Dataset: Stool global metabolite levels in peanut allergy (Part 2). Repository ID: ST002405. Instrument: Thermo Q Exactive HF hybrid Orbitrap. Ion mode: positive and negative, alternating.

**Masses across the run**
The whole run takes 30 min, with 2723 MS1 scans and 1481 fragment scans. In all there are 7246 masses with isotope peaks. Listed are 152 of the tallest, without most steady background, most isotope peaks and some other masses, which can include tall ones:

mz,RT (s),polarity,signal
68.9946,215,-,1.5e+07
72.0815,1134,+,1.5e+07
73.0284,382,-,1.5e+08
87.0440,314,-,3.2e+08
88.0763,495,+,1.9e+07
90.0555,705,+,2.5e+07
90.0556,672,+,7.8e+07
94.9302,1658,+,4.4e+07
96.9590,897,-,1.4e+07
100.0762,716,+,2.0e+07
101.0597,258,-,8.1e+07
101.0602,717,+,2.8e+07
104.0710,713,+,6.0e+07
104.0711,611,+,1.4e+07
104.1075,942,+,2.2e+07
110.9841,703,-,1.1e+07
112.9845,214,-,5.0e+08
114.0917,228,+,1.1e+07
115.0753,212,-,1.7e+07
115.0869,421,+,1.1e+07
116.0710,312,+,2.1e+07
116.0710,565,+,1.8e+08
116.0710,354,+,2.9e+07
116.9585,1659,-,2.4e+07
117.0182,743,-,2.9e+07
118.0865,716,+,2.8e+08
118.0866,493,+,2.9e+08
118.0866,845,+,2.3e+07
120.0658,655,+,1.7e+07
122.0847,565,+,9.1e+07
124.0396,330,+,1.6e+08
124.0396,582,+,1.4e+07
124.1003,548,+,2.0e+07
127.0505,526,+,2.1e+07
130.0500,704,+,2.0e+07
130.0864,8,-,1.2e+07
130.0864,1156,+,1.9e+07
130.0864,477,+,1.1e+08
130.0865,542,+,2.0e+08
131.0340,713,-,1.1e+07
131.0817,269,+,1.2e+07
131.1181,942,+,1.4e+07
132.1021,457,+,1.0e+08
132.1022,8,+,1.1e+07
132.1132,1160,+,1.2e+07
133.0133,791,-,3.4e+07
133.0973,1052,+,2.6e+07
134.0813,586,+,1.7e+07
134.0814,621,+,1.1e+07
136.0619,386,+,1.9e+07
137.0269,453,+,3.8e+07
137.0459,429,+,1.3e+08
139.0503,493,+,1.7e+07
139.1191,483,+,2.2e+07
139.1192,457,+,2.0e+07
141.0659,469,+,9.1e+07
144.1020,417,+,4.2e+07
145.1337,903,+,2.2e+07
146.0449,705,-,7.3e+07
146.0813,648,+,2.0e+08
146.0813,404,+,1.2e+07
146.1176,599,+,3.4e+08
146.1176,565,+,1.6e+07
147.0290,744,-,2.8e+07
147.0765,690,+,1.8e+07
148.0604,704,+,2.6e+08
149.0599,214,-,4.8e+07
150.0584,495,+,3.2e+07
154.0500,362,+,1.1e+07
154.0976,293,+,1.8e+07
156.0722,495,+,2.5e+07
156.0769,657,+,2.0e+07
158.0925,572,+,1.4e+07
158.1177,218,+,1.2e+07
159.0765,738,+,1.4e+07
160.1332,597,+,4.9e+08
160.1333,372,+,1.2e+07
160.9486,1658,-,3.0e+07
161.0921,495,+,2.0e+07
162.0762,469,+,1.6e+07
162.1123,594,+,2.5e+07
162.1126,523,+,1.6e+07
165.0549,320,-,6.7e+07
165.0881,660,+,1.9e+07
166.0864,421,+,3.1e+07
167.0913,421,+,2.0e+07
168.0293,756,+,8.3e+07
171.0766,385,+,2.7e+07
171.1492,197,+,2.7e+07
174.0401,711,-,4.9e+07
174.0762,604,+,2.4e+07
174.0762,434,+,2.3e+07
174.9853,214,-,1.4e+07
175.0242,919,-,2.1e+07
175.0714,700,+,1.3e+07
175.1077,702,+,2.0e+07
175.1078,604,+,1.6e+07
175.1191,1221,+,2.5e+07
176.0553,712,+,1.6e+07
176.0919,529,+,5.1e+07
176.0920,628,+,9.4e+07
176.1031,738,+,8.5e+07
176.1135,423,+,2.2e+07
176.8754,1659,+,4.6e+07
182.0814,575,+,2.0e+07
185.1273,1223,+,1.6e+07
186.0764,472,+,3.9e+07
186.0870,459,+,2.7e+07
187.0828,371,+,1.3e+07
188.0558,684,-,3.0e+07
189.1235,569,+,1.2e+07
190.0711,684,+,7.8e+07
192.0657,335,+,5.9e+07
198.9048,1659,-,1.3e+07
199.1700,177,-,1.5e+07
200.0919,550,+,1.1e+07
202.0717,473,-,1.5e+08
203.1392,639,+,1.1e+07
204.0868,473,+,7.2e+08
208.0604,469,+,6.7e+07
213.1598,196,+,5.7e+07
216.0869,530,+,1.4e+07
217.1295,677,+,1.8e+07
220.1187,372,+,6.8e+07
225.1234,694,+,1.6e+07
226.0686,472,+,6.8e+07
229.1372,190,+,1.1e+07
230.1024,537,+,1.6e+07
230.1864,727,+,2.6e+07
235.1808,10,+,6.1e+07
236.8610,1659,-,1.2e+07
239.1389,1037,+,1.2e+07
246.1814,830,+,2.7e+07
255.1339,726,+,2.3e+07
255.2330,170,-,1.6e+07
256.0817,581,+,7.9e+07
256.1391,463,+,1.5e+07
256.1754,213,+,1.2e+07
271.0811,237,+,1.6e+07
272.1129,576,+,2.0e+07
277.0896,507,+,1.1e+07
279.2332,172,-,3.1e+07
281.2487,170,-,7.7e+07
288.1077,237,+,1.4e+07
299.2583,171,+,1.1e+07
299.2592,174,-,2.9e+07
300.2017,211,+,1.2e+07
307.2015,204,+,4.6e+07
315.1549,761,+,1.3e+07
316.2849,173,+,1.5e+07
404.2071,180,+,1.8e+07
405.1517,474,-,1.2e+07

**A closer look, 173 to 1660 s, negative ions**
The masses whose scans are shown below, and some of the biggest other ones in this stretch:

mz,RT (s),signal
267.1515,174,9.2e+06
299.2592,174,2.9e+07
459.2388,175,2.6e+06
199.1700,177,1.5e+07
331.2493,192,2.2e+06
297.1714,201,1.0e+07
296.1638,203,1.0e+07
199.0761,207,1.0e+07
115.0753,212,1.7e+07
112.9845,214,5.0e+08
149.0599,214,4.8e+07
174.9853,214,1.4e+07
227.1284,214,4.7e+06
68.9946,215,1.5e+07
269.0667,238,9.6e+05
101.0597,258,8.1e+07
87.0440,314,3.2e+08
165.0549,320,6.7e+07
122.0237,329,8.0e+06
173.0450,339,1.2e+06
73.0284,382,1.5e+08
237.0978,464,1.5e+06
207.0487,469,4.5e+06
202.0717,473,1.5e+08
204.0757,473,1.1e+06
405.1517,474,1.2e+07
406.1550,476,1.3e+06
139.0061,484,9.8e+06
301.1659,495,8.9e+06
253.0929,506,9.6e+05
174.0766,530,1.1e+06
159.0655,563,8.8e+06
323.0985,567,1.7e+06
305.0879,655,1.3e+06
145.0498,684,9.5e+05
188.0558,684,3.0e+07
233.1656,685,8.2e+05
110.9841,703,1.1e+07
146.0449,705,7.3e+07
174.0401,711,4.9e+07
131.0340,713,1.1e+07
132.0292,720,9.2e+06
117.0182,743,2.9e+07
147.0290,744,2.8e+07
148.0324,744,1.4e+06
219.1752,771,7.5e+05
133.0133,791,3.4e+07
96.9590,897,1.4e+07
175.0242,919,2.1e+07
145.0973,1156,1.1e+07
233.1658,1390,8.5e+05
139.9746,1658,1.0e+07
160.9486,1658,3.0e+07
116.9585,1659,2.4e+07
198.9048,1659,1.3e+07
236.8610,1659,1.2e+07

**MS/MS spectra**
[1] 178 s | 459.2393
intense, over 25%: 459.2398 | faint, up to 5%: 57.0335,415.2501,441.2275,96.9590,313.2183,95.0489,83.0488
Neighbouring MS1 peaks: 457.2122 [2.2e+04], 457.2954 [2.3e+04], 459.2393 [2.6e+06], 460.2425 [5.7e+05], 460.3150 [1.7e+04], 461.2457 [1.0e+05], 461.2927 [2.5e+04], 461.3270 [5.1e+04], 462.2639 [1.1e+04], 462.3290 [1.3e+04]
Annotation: C26H35O7-; most likely C26H36O7 as [M-H]-. No structure assigned.

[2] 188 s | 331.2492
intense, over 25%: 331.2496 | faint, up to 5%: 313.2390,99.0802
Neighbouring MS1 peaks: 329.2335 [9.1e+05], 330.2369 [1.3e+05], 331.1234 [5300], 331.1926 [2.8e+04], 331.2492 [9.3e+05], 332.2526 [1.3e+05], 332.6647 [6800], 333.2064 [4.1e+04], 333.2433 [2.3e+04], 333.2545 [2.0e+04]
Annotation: Best ion formula, uncertain: C18H35O5-. Another ion of the same compound would help confirm this.
Fragment ions:
- 331.2496 C18H35O5- precursor
- 313.2390 C18H33O4-

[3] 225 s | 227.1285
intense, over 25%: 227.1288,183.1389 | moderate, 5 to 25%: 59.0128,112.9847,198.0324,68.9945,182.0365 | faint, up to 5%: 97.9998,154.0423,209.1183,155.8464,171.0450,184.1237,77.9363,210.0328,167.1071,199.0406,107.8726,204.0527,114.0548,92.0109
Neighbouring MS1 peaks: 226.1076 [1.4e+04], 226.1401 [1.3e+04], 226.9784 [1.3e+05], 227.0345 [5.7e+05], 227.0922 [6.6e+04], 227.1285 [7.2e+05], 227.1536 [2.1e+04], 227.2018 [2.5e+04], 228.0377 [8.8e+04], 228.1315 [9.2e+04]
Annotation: The ion is C12H19O4-. May be an in-source fragment. The spectrum may be mixed.

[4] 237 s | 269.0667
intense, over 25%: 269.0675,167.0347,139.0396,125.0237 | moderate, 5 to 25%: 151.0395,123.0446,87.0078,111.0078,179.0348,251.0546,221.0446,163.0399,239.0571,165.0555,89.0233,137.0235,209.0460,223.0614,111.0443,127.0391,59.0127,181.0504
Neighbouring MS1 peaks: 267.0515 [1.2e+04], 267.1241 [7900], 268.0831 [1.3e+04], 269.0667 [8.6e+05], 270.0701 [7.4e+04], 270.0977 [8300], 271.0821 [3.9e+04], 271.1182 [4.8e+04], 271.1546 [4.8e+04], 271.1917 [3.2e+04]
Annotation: Mass differences fit CH2O to 239.0571, CH2O2 to 223.0614, C2H4O2 to 209.0460, C5H8O4 to 137.0235.

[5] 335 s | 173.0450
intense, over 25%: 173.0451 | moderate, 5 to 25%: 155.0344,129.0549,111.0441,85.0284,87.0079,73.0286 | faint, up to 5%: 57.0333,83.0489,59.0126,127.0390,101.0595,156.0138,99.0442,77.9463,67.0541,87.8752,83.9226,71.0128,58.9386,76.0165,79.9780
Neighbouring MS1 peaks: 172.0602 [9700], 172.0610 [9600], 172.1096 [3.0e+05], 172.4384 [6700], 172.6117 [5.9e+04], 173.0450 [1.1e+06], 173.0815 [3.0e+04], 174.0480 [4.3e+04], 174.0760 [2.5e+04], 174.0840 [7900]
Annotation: Best ion formula, uncertain: C7H9O5-. A better scan would help confirm this.

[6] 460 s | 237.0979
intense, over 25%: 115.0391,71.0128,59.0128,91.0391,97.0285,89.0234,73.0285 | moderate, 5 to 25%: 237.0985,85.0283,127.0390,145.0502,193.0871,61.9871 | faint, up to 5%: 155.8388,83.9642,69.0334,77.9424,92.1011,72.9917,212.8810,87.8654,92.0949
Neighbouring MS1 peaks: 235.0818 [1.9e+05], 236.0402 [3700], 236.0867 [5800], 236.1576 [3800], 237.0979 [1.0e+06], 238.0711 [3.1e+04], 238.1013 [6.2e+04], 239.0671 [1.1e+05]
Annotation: C9H17O7-; most likely C9H18O7 as [M-H]-. No structure assigned.

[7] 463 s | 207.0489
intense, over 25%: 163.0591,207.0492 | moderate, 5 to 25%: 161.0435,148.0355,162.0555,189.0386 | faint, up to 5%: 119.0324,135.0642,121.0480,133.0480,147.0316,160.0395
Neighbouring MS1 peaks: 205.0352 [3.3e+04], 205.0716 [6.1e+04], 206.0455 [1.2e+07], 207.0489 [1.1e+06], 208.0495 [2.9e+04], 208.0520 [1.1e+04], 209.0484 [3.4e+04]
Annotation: Tentative formulas, best first: C11H11O2S- 0.94. If C11H11O2S-: peaks explained: 189.0386 C11H9OS-, 163.0591 C10H11S-, 161.0435 C10H9S-. Mass differences fit CO2 to 163.0591, CH2O2 to 161.0435.

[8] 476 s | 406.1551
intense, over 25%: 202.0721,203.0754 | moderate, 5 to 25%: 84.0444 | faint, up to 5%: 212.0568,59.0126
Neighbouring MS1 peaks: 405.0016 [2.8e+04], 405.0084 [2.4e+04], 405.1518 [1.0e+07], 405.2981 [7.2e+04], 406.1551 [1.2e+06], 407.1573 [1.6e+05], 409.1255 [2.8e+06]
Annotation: The ion is C16H25N2O10-. What was isolated is the M+1 isotope of that ion.

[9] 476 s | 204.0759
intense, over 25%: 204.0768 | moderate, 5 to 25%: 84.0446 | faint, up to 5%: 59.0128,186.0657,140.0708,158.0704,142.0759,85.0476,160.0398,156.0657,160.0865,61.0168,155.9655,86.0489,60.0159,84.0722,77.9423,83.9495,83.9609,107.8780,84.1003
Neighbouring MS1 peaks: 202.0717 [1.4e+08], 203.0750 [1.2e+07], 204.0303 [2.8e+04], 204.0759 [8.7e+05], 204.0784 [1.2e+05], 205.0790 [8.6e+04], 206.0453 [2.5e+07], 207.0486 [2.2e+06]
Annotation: Mass differences fit H2O to 186.0657, CO2 to 160.0865, CH2O2 to 158.0704.

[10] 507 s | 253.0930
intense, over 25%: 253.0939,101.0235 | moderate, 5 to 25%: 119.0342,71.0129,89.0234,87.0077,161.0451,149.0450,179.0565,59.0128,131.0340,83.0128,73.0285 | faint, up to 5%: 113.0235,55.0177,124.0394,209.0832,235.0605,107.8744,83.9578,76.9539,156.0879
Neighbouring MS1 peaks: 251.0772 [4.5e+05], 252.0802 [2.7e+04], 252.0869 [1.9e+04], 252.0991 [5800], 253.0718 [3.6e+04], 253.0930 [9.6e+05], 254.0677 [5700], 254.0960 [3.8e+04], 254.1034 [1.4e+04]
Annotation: Best ion formula, uncertain: C9H17O8-. This spectrum alone may not be enough to confirm it.

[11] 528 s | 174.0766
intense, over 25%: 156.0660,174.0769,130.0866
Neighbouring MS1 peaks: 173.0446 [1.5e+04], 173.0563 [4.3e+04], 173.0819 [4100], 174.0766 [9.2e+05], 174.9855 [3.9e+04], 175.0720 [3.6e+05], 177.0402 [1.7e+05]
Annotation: Mass differences fit H2O to 156.0660, CO2 to 130.0866.

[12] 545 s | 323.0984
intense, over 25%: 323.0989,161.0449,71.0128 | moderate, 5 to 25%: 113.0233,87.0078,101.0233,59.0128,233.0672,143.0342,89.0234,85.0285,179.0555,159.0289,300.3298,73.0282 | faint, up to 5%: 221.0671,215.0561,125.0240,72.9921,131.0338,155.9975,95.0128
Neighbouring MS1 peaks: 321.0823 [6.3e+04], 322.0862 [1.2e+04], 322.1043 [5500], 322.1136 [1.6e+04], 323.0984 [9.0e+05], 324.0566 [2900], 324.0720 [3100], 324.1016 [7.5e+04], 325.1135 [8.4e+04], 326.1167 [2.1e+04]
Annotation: The ion is C12H19O10-. A better scan would help confirm this.

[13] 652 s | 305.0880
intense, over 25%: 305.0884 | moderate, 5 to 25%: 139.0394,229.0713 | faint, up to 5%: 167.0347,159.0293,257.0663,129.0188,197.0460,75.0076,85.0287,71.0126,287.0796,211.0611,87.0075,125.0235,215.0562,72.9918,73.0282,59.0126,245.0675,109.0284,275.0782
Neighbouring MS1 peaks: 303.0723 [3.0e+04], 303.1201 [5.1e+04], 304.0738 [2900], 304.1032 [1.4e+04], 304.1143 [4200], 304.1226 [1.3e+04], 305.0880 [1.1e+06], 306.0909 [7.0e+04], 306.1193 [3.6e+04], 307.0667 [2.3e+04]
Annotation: Best ion formula, uncertain: C12H17O9-.
Fragment ions:
- 305.0884 C12H17O9- precursor
- 275.0782 C11H15O8-
- 257.0663 C11H13O7-
- 245.0675 C10H13O7-
- 229.0713 C10H13O6-
- 215.0562 C9H11O6-
- 211.0611 C10H11O5-
- 197.0460 C9H9O5-
- 167.0347 C8H7O4-
- 159.0293 C6H7O5-
- 139.0394 C7H7O3-
- 129.0188 C5H5O4-

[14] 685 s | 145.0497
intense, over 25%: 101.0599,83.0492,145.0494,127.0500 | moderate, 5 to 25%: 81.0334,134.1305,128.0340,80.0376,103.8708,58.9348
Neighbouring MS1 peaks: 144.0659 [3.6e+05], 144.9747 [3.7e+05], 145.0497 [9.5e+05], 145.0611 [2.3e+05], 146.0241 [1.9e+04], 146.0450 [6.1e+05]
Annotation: Mass differences fit CO2 to 101.0599, CH2O2 + H2O to 81.0334.

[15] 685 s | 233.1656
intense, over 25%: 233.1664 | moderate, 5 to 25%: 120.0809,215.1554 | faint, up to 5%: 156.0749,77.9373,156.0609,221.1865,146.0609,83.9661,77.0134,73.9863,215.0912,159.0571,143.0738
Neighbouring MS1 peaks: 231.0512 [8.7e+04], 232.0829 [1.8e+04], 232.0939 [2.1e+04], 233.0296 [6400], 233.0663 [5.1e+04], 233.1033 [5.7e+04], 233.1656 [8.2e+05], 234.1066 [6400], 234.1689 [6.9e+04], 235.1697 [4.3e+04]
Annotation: C14H21N2O-; most likely C14H22N2O as [M-H]-. No structure assigned.

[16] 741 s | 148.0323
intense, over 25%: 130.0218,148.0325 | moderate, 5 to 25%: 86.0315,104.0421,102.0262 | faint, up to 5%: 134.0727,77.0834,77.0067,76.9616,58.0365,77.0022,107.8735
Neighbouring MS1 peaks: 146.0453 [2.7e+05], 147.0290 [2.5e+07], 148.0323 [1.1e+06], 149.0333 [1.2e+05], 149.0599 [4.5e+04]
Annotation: Mass differences fit H2O to 130.0218, CO2 to 104.0421, CH2O2 to 102.0262.

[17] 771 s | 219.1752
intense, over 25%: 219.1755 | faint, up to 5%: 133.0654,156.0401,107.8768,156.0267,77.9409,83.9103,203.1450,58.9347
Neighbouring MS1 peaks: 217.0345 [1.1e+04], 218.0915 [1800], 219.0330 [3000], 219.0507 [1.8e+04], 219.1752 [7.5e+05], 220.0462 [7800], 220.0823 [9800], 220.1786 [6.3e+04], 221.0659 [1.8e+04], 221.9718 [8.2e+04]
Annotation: Best ion formula, uncertain: C15H23O-.

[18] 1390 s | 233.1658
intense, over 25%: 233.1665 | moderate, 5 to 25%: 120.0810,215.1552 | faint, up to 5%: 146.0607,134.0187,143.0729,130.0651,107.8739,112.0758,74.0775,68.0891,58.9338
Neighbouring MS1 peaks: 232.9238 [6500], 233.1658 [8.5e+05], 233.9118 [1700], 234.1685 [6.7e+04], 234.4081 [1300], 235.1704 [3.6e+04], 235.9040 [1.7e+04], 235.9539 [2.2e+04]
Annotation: C14H21N2O-; most likely C14H22N2O as [M-H]-. No structure assigned.

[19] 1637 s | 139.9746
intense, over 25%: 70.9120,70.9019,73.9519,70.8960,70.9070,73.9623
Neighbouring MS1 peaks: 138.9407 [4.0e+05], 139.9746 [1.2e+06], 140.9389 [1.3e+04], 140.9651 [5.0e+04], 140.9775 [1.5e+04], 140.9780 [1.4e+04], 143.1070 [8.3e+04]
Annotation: Likely inorganic or metal-containing ion.

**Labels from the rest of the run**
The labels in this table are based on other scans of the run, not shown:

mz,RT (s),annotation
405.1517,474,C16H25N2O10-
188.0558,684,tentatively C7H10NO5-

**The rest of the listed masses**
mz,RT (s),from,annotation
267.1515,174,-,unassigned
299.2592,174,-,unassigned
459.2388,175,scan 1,probably C26H36O7 [M-H]-
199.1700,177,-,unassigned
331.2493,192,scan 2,tentatively C18H35O5-
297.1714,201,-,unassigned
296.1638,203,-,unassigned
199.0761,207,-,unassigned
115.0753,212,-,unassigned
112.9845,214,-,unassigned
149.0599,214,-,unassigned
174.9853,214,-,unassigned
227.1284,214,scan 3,probably C12H19O4- (the spectrum may be mixed)
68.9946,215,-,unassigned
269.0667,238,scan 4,unassigned
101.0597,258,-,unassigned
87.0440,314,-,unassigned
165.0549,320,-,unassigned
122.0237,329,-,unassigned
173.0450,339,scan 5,tentatively C7H9O5-
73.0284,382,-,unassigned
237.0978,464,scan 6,probably C9H18O7 [M-H]-
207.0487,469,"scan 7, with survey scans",probably an isotope peak of 206.0453
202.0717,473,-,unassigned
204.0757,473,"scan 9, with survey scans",probably an isotope peak of 202.0717
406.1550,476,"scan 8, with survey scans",probably an isotope peak of 405.1517
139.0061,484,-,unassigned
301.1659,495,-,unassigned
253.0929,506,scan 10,tentatively C9H17O8-
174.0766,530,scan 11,unassigned
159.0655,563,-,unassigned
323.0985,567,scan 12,probably C12H19O10-
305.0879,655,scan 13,tentatively C12H17O9-
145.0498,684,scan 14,unassigned
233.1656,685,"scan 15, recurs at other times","probably C14H22N2O [M-H]- (perhaps background, or a peak's tail)"
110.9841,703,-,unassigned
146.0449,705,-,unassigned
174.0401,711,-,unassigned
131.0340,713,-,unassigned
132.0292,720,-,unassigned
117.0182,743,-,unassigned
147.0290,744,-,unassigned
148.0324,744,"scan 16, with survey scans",probably an isotope peak of 147.0290
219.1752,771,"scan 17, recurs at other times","tentatively C15H23O- (perhaps background, or a peak's tail)"
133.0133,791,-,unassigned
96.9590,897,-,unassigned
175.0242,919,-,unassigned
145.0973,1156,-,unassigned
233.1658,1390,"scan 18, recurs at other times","probably C14H22N2O [M-H]- (perhaps background, or a peak's tail)"
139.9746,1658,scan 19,probably an inorganic or metal-containing ion
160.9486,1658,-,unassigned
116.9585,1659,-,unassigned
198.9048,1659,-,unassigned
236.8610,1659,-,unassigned